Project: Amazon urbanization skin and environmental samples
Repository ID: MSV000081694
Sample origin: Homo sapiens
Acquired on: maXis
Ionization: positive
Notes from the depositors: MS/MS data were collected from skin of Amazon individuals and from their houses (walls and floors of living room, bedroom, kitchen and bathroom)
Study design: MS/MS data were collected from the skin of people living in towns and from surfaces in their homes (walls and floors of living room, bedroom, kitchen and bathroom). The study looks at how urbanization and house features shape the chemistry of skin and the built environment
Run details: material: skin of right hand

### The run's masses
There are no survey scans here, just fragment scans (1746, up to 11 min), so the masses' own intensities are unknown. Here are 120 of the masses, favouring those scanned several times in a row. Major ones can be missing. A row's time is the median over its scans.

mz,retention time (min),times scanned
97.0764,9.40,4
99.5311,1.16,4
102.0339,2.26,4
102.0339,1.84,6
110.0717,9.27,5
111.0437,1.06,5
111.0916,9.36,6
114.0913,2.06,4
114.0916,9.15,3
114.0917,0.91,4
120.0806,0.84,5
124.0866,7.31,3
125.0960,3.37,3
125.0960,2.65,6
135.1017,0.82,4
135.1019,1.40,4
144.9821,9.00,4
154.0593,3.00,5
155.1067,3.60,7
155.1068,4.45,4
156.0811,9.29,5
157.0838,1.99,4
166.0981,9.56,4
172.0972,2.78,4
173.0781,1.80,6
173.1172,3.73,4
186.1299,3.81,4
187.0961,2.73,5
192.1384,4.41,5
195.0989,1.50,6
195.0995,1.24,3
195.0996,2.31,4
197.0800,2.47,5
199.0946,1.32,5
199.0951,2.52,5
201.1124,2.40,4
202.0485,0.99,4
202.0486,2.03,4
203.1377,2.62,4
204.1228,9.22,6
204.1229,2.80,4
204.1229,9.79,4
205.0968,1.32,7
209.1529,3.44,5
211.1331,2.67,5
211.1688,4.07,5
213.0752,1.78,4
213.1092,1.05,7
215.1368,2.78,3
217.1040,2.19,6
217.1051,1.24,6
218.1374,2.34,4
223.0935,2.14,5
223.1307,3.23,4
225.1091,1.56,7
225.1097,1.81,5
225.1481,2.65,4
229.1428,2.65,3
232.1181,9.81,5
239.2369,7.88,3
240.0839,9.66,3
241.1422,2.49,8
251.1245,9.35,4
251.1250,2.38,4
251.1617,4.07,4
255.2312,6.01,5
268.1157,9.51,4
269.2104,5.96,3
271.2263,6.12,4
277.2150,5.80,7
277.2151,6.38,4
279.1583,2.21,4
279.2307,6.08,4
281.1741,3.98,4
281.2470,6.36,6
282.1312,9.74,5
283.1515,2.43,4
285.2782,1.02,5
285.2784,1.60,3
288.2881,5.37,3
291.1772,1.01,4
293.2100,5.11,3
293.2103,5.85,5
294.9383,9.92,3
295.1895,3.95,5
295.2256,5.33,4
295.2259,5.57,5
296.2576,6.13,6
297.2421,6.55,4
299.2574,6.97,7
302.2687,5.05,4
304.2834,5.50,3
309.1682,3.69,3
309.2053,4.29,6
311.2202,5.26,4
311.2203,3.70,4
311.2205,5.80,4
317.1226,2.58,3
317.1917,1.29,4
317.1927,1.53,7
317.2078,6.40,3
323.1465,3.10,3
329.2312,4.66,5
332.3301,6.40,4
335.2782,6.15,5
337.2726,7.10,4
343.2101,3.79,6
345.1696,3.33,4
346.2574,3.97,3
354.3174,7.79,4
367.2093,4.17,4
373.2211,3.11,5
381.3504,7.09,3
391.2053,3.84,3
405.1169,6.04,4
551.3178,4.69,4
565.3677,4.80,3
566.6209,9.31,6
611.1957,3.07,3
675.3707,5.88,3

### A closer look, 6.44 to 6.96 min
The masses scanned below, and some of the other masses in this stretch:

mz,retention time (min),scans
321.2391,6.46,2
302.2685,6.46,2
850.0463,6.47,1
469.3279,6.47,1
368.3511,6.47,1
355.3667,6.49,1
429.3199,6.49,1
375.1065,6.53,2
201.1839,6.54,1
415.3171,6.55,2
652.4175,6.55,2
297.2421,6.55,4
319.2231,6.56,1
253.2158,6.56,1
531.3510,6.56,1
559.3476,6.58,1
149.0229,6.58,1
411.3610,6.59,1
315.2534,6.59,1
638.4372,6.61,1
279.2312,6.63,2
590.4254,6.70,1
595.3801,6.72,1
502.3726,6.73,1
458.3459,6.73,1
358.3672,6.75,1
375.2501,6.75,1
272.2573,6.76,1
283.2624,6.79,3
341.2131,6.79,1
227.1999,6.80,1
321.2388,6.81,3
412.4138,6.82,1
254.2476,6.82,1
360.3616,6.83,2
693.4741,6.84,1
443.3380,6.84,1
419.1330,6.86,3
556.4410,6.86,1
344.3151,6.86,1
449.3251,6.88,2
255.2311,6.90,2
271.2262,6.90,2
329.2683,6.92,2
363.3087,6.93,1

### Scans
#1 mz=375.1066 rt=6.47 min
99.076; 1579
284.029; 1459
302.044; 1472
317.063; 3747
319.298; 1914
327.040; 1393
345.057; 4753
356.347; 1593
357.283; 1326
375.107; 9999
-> Ion formula probably C19H19O8+.

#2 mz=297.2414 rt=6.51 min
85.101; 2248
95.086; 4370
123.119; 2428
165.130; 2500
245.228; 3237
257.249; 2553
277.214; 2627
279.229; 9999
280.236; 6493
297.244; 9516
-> Ion formula C18H33O3+; adduct and structure open.

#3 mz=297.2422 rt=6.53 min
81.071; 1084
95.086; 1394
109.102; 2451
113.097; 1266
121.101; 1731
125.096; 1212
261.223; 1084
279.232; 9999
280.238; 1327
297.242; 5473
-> Ion formula C18H33O3+; adduct and structure open. (p = 1.00).
Peaks: 81.071: C6H9+; 95.086: C7H11+; 109.102: C8H13+; 113.097: C7H13O+; 121.101: C9H13+; 125.096: C8H13O+; 279.232: C18H31O2+ (H2O lost)

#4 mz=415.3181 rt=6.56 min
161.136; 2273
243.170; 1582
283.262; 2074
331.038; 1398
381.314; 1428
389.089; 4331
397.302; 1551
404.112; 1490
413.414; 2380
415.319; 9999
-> Unassigned.

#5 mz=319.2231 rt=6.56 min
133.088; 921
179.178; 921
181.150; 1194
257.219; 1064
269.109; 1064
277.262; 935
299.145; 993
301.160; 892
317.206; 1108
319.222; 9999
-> Ion formula C18H32NaO3+; adduct and structure open. This ion alone may not settle the call.

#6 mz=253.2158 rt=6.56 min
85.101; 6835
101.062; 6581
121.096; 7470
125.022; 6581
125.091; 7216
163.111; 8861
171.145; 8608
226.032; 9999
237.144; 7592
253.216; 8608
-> Ion formula probably C16H29O2+. Much of the strong signal is not assigned to this ion.

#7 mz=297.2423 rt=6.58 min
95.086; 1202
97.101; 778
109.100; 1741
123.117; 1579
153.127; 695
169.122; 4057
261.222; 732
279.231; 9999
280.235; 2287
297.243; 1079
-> Ion formula C18H33O3+; adduct and structure open. (p = 1.00).
Peaks: 95.086: C7H11+; 97.101: C7H13+; 109.100: C8H13+; 123.117: C9H15+; 153.127: C10H17O+; 169.122: C10H17O2+; 261.222: C18H29O+ (2 H2O lost); 279.231: C18H31O2+ (H2O lost); 297.243: precursor

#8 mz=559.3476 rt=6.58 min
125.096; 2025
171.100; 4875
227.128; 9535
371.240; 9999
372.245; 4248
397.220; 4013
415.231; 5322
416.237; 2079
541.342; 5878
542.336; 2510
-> Unknown.

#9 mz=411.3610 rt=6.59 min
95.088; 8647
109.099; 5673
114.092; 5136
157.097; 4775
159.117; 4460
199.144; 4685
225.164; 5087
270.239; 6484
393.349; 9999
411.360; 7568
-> Ion formula probably C29H47O+. The call may need more than this one scan. Much of the strong signal is not assigned to this ion.

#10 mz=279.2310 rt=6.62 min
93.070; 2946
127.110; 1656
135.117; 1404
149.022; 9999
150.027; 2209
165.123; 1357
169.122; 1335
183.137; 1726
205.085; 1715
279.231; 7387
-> Ion formula probably C18H31O2+.

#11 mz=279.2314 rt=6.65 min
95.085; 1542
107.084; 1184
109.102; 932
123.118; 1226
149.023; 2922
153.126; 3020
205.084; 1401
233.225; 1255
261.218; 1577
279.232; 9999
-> Ion formula C18H31O2+; adduct and structure open.

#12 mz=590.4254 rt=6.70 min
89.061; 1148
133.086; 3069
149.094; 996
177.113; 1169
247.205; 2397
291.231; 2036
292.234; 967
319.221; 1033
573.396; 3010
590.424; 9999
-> Ion formula probably C31H60NO9+. (p = 0.74).
Peaks: 247.205: C17H27O+; 291.231: C19H31O2+; 573.396: C31H57O9+ (NH3 lost)

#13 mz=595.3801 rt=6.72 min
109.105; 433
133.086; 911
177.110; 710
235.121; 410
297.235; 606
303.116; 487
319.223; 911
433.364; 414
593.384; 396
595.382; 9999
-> Ion formula probably C31H56NaO9+. This ion alone may not settle the call.

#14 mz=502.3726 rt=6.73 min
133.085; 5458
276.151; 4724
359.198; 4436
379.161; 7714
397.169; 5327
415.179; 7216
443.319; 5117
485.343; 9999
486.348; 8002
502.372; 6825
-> Precursor loses NH3 to 485.343.

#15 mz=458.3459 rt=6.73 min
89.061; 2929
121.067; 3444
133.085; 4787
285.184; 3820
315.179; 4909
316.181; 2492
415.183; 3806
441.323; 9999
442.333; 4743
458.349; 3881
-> Unassigned.

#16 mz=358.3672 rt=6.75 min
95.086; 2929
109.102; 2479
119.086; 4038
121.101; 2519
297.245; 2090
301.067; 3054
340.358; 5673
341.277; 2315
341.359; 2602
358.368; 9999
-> Precursor loses H2O to 340.358. Fragments with one fitting formula: 121.101 C9H13+, 119.086 C9H11+, 109.102 C8H13+, 95.086 C7H11+.

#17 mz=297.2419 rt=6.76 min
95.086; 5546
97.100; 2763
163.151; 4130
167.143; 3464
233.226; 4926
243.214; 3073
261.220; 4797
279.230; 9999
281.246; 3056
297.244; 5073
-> Ion formula C18H33O3+; adduct and structure open.

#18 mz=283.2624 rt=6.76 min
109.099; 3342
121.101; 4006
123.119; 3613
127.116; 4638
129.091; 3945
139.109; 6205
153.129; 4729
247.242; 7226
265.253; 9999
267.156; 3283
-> Ion formula C18H35O2+; adduct and structure open. Much of the strong signal is not assigned to this ion.

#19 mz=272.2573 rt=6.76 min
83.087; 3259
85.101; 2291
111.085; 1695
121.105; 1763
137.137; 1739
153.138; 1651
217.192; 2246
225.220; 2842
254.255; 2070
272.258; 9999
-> Ion formula probably C16H34NO2+.

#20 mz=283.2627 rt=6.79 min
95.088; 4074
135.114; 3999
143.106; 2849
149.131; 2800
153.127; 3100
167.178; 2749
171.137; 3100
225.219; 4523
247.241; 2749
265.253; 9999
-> Ion formula C18H35O2+; adduct and structure open. Much of the strong signal is not assigned to this ion.

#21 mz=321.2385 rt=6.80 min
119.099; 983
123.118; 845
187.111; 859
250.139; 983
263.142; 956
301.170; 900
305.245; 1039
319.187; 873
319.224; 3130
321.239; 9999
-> Ion formula probably C18H34NaO3+. This ion alone may not settle the call.

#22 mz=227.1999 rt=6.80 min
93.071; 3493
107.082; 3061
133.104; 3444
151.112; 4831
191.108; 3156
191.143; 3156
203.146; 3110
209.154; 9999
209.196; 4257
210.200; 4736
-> No annotation.

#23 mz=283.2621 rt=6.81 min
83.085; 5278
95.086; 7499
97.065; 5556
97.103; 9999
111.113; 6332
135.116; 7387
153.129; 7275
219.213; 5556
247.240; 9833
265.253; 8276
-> Ion formula C18H35O2+; adduct and structure open. Much of the strong signal is not assigned to this ion.

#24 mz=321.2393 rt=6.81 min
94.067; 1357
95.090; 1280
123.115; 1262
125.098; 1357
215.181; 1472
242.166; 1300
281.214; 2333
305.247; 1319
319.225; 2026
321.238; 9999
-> Ion formula probably C18H34NaO3+. This ion alone may not settle the call.

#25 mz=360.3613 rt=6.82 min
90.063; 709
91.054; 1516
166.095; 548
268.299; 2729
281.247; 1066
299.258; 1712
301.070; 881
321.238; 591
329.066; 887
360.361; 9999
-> [M]+ of C25H46N; a weak lead is Cetalkonium, CCCCCCCCCCCCCCCC[N+](C)(C)Cc1ccccc1 or something close to it.

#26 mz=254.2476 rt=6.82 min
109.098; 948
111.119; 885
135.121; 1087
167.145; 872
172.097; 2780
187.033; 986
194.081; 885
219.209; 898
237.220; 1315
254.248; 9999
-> Ion formula probably C16H32NO+.

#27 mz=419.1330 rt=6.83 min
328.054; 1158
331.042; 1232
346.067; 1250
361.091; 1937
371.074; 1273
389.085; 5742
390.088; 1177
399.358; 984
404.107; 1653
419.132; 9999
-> Ion C21H23O9+, likely [M+H]+ of C21H22O9; structure open. (p = 0.91).
Peaks: 346.067: C17H14O8+•; 361.091: C18H17O8+ (C3H6O lost); 371.074: C19H15O8+; 389.085: C19H17O9+ (C2H6 lost); 404.107: C20H20O9+•; 419.132: precursor

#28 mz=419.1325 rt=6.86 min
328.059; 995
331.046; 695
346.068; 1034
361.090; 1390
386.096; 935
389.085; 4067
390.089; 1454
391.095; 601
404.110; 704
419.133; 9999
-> [M+H]+ of C21H22O9; a weak lead is COc1ccc(-c2oc3c(OC)c(OC)c(OC)c(O)c3c(=O)c2OC)cc1OC or something close to it. (p = 0.52). Class: Flavonoids.
Peaks: 328.059: C17H12O7+•; 331.046: C16H11O8+ (C5H12O lost); 346.068: C17H14O8+•; 361.090: C18H17O8+ (C3H6O lost); 389.085: C19H17O9+ (C2H6 lost); 404.110: C20H20O9+•; 419.133: precursor
Ranked candidates for C21H22O9 [M+H]+: COc1ccc(-c2oc3c(OC)c(OC)c(OC)c(O)c3c(=O)c2OC)cc1OC: 9%; 8-Hydroxy-3,5,7,3',4',5'-hexamethoxyflavone, COc1cc(-c2oc3c(O)c(OC)cc(OC)c3c(=O)c2OC)cc(OC)c1OC: 6%; Natsudaidain, COc1ccc(-c2oc3c(OC)c(OC)c(OC)c(OC)c3c(=O)c2O)cc1OC: 4%; none of these: 81%

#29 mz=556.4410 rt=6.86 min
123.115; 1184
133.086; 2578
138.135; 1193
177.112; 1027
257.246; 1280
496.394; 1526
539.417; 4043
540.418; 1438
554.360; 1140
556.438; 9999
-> Ion C28H62NO9+, likely [M+NH4]+ of C28H58O9; structure open.

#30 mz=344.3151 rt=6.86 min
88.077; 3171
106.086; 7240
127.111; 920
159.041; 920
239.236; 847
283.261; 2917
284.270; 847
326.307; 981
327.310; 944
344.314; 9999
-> Ion C20H42NO3+, likely [M+H]+ of C20H41NO3; structure open. (p = 0.77). Class: Fatty Acyls.
Peaks: 88.077: C4H10NO+; 106.086: C4H12NO2+; 127.111: C8H15O+; 239.236: C16H31O+; 326.307: C20H40NO2+ (H2O lost); 344.314: precursor
Ranked candidates for C20H41NO3 [M+H]+: N,N-bis(2-hydroxyethyl)hexadecanamide, CCCCCCCCCCCCCCCC(=O)N(CCO)CCO: 38%; none of these: 62%

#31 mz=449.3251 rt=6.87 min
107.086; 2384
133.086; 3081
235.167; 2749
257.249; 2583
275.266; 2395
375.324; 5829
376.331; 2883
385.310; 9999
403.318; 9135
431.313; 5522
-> Ion formula probably C27H45O5+. (p = 0.85).
Peaks: 107.086: C8H11+; 257.249: C16H33O2+; 375.324: C25H43O2+ (C2H2O3 lost); 376.331: C25H44O2+•; 385.310: C26H41O2+ (CH2O2 + H2O lost); 403.318: C26H43O3+ (CH2O2 lost); 431.313: C27H43O4+ (H2O lost)

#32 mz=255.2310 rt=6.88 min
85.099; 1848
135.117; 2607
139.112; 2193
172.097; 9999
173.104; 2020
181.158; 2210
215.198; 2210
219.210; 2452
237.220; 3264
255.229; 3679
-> Ion formula C16H31O2+; adduct and structure open. Much of the strong signal is not assigned to this ion.

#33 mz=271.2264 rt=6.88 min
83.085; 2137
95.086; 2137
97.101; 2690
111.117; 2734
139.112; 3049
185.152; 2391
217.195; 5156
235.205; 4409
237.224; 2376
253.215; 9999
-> Ion formula C16H31O3+; adduct and structure open. (p = 0.99).
Peaks: 83.085: C6H11+; 95.086: C7H11+; 97.101: C7H13+; 111.117: C8H15+; 139.112: C9H15O+; 185.152: C11H21O2+ (C5H10O lost); 217.195: C16H25+ (3 H2O lost); 235.205: C16H27O+ (2 H2O lost); 253.215: C16H29O2+ (H2O lost)

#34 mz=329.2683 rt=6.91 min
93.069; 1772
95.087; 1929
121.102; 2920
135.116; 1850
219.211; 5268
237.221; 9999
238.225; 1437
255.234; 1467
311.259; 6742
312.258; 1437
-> Likely the lipid MG 16:1 (C19H36O4, [M+H]+). (p = 0.75).
Peaks: 93.069: C7H9+; 121.102: C9H13+; 135.116: C10H15+; 219.211: C16H27+; 237.221: C16H29O+ (C3H8O3 lost); 311.259: C19H35O3+ (H2O lost)

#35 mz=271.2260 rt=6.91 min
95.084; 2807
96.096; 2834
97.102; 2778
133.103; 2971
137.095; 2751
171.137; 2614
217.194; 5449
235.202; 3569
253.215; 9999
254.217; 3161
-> Ion formula probably C16H31O3+.

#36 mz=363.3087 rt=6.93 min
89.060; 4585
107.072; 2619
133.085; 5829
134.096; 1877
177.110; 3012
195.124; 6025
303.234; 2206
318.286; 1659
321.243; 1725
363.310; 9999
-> Ion formula probably C20H43O5+. A better scan would help confirm this. Much of the strong signal is not assigned to this ion.

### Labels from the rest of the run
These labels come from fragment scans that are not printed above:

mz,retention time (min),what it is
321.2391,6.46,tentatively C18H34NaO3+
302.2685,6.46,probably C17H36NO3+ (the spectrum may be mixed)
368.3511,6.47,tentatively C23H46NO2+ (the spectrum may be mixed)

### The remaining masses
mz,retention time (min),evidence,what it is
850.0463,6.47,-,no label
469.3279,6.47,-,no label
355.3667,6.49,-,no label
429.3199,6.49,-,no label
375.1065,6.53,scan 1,tentatively C19H19O8+
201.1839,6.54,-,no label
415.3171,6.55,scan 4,no label
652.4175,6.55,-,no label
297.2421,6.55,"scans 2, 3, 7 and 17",probably C18H33O3+
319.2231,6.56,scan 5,probably C18H32NaO3+
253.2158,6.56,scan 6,tentatively C16H29O2+ (the spectrum may be mixed)
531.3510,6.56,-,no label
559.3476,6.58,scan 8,no label
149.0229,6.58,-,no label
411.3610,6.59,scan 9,tentatively C29H47O+ (the spectrum may be mixed)
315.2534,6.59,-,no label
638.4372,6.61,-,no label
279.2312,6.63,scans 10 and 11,tentatively C18H31O2+
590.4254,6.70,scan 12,tentatively C31H60NO9+
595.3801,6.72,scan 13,tentatively C31H56NaO9+
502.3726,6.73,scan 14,no label
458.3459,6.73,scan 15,no label
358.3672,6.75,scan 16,no label
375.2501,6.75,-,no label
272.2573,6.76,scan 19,tentatively C16H34NO2+
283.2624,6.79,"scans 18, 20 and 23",probably C18H35O2+ (the spectrum may be mixed)
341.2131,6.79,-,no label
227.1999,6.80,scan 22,no label
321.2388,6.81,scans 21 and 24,tentatively C18H34NaO3+
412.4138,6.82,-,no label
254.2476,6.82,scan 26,tentatively C16H32NO+
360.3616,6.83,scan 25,"tentatively Cetalkonium or an isomer, C25H46N [M]+, usually a lab contaminant"
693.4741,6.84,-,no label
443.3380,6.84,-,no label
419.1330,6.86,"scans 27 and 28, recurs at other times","tentatively COc1ccc(-c2oc3c(OC)c(OC)c(OC)c(O)c3c(=O)c2OC)cc1OC or an isomer, C21H22O9 [M+H]+ (perhaps background, or a peak's tail)"
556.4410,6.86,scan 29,probably C28H58O9 [M+NH4]+
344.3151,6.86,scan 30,probably C20H41NO3 [M+H]+
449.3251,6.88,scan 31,tentatively C27H45O5+
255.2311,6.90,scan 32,probably C16H31O2+ (the spectrum may be mixed)
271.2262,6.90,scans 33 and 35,C16H31O3+
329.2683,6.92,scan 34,"likely MG 16:1, C19H36O4 [M+H]+"
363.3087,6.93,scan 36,tentatively C20H43O5+ (the spectrum may be mixed)